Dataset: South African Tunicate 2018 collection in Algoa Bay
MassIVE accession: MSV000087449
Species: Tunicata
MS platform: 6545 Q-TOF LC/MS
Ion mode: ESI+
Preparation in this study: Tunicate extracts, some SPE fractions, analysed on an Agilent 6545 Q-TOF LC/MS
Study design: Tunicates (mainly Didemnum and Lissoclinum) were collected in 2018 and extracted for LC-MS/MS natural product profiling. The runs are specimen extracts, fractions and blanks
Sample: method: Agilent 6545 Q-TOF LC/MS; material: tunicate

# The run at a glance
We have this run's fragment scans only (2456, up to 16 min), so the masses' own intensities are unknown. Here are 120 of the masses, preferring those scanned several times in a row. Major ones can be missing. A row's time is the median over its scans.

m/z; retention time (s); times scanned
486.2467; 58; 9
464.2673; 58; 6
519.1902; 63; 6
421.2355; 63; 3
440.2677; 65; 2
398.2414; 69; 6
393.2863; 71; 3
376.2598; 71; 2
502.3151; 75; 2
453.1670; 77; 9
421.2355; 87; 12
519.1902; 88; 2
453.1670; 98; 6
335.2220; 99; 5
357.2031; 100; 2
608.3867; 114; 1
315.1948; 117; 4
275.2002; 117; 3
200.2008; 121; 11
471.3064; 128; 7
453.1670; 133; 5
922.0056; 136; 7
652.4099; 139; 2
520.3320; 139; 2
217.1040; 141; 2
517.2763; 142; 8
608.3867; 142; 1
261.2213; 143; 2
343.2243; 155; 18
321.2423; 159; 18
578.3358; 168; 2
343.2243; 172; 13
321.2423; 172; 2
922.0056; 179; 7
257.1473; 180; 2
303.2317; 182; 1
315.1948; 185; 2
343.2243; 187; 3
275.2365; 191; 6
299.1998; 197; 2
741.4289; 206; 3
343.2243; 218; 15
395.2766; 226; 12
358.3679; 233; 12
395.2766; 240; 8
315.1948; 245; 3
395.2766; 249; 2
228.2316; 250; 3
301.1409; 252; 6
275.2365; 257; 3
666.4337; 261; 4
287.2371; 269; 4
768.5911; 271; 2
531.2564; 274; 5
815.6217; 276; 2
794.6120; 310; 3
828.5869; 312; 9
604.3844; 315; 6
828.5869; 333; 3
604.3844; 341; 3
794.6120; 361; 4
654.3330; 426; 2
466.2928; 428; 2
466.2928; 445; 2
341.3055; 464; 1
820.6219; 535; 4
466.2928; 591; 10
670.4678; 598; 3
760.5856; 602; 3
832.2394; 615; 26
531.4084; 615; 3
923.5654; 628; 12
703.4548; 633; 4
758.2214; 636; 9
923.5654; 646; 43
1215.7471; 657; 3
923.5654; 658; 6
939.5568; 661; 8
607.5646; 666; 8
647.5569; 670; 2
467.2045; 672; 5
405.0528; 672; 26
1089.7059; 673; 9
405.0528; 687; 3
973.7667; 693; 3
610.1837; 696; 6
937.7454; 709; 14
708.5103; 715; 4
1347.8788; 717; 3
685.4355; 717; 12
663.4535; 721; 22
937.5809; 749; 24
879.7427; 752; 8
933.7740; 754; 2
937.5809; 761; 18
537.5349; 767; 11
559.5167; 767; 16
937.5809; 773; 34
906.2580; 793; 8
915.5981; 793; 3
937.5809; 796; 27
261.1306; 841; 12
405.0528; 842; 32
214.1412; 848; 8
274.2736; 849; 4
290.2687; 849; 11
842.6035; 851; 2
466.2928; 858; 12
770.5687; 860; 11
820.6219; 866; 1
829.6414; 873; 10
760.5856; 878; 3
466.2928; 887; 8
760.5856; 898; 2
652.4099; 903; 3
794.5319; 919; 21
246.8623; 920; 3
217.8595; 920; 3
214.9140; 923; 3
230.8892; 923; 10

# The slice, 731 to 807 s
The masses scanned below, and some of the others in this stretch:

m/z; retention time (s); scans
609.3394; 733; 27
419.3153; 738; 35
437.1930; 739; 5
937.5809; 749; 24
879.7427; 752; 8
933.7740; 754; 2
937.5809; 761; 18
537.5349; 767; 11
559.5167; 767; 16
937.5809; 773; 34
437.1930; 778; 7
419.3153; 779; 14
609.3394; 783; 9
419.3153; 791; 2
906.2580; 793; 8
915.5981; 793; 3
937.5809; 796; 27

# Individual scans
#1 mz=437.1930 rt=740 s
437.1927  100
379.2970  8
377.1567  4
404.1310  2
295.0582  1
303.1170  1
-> Ion formula probably C24H30NaO6+. This scan alone may not settle the call.

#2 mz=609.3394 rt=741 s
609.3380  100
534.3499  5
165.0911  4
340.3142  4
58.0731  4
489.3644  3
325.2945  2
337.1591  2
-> Ion formula probably C32H45N6O6+. This scan alone may not settle the call.

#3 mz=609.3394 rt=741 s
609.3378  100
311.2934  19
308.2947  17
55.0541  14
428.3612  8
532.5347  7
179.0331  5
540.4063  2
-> Ion formula probably C32H45N6O6+. This scan alone may not settle the call. (p = 0.70).
Annotated peaks: 609.3378 = C32H45N6O6+ (precursor) | 311.2934 = C20H39O2+ | 308.2947 = C20H38NO+ | 179.0331 = C9H7O4+ | 55.0541 = C4H7+

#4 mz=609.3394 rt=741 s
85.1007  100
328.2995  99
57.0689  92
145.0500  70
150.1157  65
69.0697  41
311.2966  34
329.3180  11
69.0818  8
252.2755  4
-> Ion formula probably C32H45N6O6+. This scan alone may not settle the call. (p = 0.69).
Annotated peaks: 328.2995 = C23H38N+ | 150.1157 = C9H14N2+• | 85.1007 = C6H13+ | 69.0697 = C5H9+ | 57.0689 = C4H9+

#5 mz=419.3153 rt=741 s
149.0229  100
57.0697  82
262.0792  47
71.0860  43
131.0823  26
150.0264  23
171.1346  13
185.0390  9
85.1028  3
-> Low-mass fragments fit 71.0860 C5H11+, 57.0697 C4H9+. Formula: undetermined. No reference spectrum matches.

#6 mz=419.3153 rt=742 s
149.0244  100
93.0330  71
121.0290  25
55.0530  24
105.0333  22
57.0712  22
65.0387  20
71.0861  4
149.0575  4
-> [M+H]+ of C26H42O4; a weak lead is Diisononyl phthalate, CC(C)CCCCCCOC(=O)c1ccccc1C(=O)OCCCCCCC(C)C or something close to it.

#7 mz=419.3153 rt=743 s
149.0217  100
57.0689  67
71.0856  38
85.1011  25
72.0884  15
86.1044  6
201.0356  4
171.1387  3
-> Low-mass fragments fit 85.1011 C6H13+, 71.0856 C5H11+, 57.0689 C4H9+. Formula: undetermined. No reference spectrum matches.

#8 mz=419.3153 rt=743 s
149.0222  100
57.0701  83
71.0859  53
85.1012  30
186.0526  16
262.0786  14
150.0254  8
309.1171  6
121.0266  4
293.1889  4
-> Ion formula C26H43O4+; adduct and structure open. (p = 0.98). Likely class: Benzene and substituted derivatives. This scan alone may not settle the call.
Possible structures for C26H42O4 [M+H]+ (probability): Diisononyl phthalate, CC(C)CCCCCCOC(=O)c1ccccc1C(=O)OCCCCCCC(C)C, p=0.23 | CC(C)CCCCCCCCOC(=O)c1ccccc1C(=O)OCCCCC(C)C, p=0.06 | Octyl decyl phthalate, CCCCCCCCCCOC(=O)c1ccccc1C(=O)OCCCCCCCC, p=0.05 | Dinonyl phthalate, CCCCCCCCCOC(=O)c1ccccc1C(=O)OCCCCCCCCC, p=0.05 | CCCCC(CC)COC(=O)c1ccccc1C(=O)OCCCCCCCC(C)C, p=0.04 | other, p=0.57
Annotated peaks: 85.1012 = C6H13+ | 71.0859 = C5H11+ | 57.0701 = C4H9+

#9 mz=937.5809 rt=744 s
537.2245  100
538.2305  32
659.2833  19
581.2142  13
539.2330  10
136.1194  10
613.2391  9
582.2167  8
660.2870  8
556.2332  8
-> Formula: undetermined. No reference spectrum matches.

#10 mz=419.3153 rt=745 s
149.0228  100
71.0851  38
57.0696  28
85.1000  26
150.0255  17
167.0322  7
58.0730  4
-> Ranked ion formulas (unconfirmed): C26H43O4+ 0.69. If right, neutral C26H42O4, [M+H]+. If C26H43O4+: fragments: 149.0228 C8H5O3+, 71.0851 C5H11+, 57.0696 C4H9+. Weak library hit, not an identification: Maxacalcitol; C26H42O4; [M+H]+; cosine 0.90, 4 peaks.

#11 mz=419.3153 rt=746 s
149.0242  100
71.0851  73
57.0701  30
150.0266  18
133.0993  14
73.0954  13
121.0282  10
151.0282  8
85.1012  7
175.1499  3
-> C26H43O4+; most likely C26H42O4 as [M+H]+. No structure assigned. This scan alone may not settle the call. (p = 0.93).
Annotated peaks: 149.0242 = C8H5O3+ | 121.0282 = C7H5O2+ | 85.1012 = C6H13+ | 71.0851 = C5H11+ | 57.0701 = C4H9+

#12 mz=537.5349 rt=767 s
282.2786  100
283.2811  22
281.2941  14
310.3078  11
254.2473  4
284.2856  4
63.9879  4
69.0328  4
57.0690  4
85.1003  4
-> C34H69N2O2+; most likely C34H68N2O2 as [M+H]+. No structure assigned. (p = 0.97).
Possible structures for C34H68N2O2 [M+H]+ (probability): N-[2-(hexadecanoylamino)ethyl]hexadecanamide, CCCCCCCCCCCCCCCC(=O)NCCNC(=O)CCCCCCCCCCCCCCC, p=0.50 | other, p=0.50
Annotated peaks: 282.2786 = C18H36NO+ | 281.2941 = C18H37N2+ | 254.2473 = C16H32NO+ | 69.0328 = C4H5O+

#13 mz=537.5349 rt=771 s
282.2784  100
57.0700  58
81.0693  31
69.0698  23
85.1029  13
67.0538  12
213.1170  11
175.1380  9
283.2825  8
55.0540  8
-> C34H69N2O2+; most likely C34H68N2O2 as [M+H]+. No structure assigned. (p = 0.94).
Possible structures for C34H68N2O2 [M+H]+ (probability): N-[2-(hexadecanoylamino)ethyl]hexadecanamide, CCCCCCCCCCCCCCCC(=O)NCCNC(=O)CCCCCCCCCCCCCCC, p=0.46 | other, p=0.54
Annotated peaks: 282.2784 = C18H36NO+ | 81.0693 = C6H9+ | 69.0698 = C5H9+ | 67.0538 = C5H7+ | 57.0700 = C4H9+ | 55.0540 = C4H7+

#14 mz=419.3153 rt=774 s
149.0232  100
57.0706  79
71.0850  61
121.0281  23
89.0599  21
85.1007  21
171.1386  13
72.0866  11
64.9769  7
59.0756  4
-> [M+H]+, C26H42O4, CC(C)CCCCCCOC(=O)c1ccccc1C(=O)OCCCCCCC(C)C, Diisononyl phthalate [level 2] No standard was run, so an isomer is possible.
Annotated peaks: 149.0232 = C8H5O3+ | 121.0281 = C7H5O2+ | 85.1007 = C6H13+ | 71.0850 = C5H11+ | 57.0706 = C4H9+

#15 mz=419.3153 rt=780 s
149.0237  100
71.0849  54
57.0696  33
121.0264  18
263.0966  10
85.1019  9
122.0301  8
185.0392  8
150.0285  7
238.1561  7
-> Putatively Diisononyl phthalate (C26H42O4, [M+H]+): CC(C)CCCCCCOC(=O)c1ccccc1C(=O)OCCCCCCC(C)C Alternative with the same formula: Maxacalcitol (C=C1C(=CC=C2CCCC3(C)C2CCC3C(C)OCCC(C)(C)O)CC(O)CC1O). Compound class: Benzenoids / Benzene and substituted derivatives.
Annotated peaks: 149.0237 = C8H5O3+ | 85.1019 = C6H13+ | 71.0849 = C5H11+ | 57.0696 = C4H9+

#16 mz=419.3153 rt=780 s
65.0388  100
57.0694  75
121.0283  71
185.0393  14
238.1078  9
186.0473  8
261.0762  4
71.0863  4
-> C26H43O4+; most likely C26H42O4 as [M+H]+. No structure assigned. (p = 0.96). Likely class: Benzene and substituted derivatives.
Annotated peaks: 121.0283 = C7H5O2+ | 65.0388 = C5H5+ | 57.0694 = C4H9+

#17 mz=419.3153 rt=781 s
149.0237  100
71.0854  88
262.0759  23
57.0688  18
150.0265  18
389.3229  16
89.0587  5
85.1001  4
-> [M+H]+ of C26H42O4; a weak lead is Diisononyl phthalate, CC(C)CCCCCCOC(=O)c1ccccc1C(=O)OCCCCCCC(C)C or something close to it. (p = 0.65). Likely class: Benzene and substituted derivatives. This scan alone may not settle the call.
Possible structures for C26H42O4 [M+H]+ (probability): Diisononyl phthalate, CC(C)CCCCCCOC(=O)c1ccccc1C(=O)OCCCCCCC(C)C, p=0.34 | Bis(3,5,5-trimethylhexyl) phthalate, CC(CCOC(=O)c1ccccc1C(=O)OCCC(C)CC(C)(C)C)CC(C)(C)C, p=0.08 | CC(C)CCCCCCCOC(=O)c1ccccc1C(=O)OCCCCCC(C)C, p=0.06 | Dinonyl phthalate, CCCCCCCCCOC(=O)c1ccccc1C(=O)OCCCCCCCCC, p=0.03 | bis(2,6-dimethylheptyl) benzene-1,2-dicarboxylate, CC(C)CCCC(C)COC(=O)c1ccccc1C(=O)OCC(C)CCCC(C)C, p=0.03 | other, p=0.46
Annotated peaks: 149.0237 = C8H5O3+ | 71.0854 = C5H11+ | 57.0688 = C4H9+

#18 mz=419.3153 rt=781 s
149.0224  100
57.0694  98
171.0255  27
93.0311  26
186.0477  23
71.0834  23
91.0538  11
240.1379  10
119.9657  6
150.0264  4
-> [M+H]+ of C26H42O4; a weak lead is Diisononyl phthalate, CC(C)CCCCCCOC(=O)c1ccccc1C(=O)OCCCCCCC(C)C or something close to it. (p = 0.65). Likely class: Benzene and substituted derivatives. This scan alone may not settle the call.
Possible structures for C26H42O4 [M+H]+ (probability): Diisononyl phthalate, CC(C)CCCCCCOC(=O)c1ccccc1C(=O)OCCCCCCC(C)C, p=0.34 | Bis(3,5,5-trimethylhexyl) phthalate, CC(CCOC(=O)c1ccccc1C(=O)OCCC(C)CC(C)(C)C)CC(C)(C)C, p=0.08 | CC(C)CCCCCCCOC(=O)c1ccccc1C(=O)OCCCCCC(C)C, p=0.06 | Dinonyl phthalate, CCCCCCCCCOC(=O)c1ccccc1C(=O)OCCCCCCCCC, p=0.03 | bis(2,6-dimethylheptyl) benzene-1,2-dicarboxylate, CC(C)CCCC(C)COC(=O)c1ccccc1C(=O)OCC(C)CCCC(C)C, p=0.03 | other, p=0.46
Annotated peaks: 149.0224 = C8H5O3+ | 91.0538 = C7H7+ | 57.0694 = C4H9+

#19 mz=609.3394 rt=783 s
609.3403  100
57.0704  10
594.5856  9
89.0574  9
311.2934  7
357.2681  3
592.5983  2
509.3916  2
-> Ion formula probably C34H50NaO8+. This scan alone may not settle the call.

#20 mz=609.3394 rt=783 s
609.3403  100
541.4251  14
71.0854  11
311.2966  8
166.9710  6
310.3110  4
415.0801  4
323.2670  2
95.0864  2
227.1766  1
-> Ion formula probably C34H50NaO8+. This scan alone may not settle the call.

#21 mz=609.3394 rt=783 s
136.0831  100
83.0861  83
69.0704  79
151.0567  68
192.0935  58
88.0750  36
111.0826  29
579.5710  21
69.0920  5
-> Ion formula probably C34H50NaO8+. This scan alone may not settle the call.

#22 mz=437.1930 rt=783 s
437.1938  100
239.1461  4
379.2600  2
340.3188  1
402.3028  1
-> Ion formula probably C24H30NaO6+. This scan alone may not settle the call.

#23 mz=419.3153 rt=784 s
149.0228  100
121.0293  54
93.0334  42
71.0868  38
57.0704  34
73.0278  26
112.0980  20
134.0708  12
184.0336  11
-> [M+H]+ of C26H42O4; a weak lead is Diisononyl phthalate, CC(C)CCCCCCOC(=O)c1ccccc1C(=O)OCCCCCCC(C)C or something close to it. (p = 0.58). Likely class: Benzene and substituted derivatives.
Annotated peaks: 149.0228 = C8H5O3+ | 121.0293 = C7H5O2+ | 93.0334 = C6H5O+ | 73.0278 = C3H5O2+ | 57.0704 = C4H9+

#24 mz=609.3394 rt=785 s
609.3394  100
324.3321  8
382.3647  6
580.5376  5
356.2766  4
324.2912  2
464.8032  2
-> Ion formula probably C34H50NaO8+. This scan alone may not settle the call.

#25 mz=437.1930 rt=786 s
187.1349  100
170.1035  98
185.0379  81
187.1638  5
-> Ion formula probably C24H30NaO6+. This scan alone may not settle the call. Much of the strong signal is not assigned to this ion.

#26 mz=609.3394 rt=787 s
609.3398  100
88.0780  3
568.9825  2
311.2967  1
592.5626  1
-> Ion formula probably C34H50NaO8+. This scan alone may not settle the call.

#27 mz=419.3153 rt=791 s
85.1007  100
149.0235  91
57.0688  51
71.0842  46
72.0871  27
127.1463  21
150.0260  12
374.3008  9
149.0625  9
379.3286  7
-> [M+H]+ of C26H42O4; a weak lead is Diisononyl phthalate, CC(C)CCCCCCOC(=O)c1ccccc1C(=O)OCCCCCCC(C)C or something close to it. (p = 0.52). Likely class: Benzene and substituted derivatives. This scan alone may not settle the call.
Annotated peaks: 149.0235 = C8H5O3+ | 85.1007 = C6H13+

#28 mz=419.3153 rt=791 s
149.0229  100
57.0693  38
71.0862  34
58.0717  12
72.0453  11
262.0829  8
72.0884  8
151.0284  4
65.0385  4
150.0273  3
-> Low-mass fragments fit 71.0862 C5H11+, 57.0693 C4H9+. Formula: undetermined. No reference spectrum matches.

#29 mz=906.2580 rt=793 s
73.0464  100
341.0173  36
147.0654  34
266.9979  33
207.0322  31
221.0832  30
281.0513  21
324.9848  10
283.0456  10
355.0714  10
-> Reads as siloxane background ion. (p = 0.95)

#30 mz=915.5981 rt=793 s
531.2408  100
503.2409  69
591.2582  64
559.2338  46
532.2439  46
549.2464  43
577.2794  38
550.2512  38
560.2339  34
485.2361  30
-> Formula: undetermined. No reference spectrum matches.

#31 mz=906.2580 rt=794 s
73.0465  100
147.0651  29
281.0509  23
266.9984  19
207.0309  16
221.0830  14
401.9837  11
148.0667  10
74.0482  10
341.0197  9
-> Reads as siloxane background ion. (p = 0.95)

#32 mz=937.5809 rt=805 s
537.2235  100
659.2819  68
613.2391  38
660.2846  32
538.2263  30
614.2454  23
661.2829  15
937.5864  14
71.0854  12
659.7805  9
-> Low-mass fragments fit 71.0854 C5H11+. Formula: undetermined. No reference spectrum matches.

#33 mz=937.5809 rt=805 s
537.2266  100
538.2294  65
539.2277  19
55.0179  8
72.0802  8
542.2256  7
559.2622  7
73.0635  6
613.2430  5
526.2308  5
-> Low-mass fragments fit 72.0802 C4H10N+, 55.0179 C3H3O+. Formula: undetermined. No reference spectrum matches.

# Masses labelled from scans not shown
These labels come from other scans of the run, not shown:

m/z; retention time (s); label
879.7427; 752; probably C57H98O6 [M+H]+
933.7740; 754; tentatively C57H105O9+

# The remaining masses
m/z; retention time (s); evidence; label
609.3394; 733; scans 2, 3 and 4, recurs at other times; tentatively C32H45N6O6+ (perhaps background, or a peak's tail)
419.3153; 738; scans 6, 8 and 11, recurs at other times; tentatively Diisononyl phthalate or an isomer, C26H42O4 [M+H]+, usually a lab contaminant (perhaps background, or a peak's tail)
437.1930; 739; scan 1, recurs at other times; tentatively C24H30NaO6+ (perhaps background, or a peak's tail)
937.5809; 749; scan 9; not assigned
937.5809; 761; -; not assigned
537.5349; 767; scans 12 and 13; probably C34H68N2O2 [M+H]+
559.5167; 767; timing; probably [M+Na]+ of the molecule that gives 537.5349 (C34H68N2O2)
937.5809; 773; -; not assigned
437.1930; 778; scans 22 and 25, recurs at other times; tentatively C24H30NaO6+ (perhaps background, or a peak's tail)
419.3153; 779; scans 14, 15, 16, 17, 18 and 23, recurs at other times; putatively Diisononyl phthalate or an isomer, C26H42O4 [M+H]+, usually a lab contaminant (perhaps background, or a peak's tail)
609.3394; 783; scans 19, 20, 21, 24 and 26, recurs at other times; tentatively C34H50NaO8+ (perhaps background, or a peak's tail)
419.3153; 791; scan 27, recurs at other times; tentatively Diisononyl phthalate or an isomer, C26H42O4 [M+H]+, usually a lab contaminant (perhaps background, or a peak's tail)
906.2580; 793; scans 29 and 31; probably a siloxane background ion
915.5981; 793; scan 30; not assigned
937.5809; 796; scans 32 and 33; not assigned

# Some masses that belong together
- At 767 s, 2 masses probably come from one molecule, C34H68N2O2: 537.5349 [M+H]+ and 559.5167 [M+Na]+.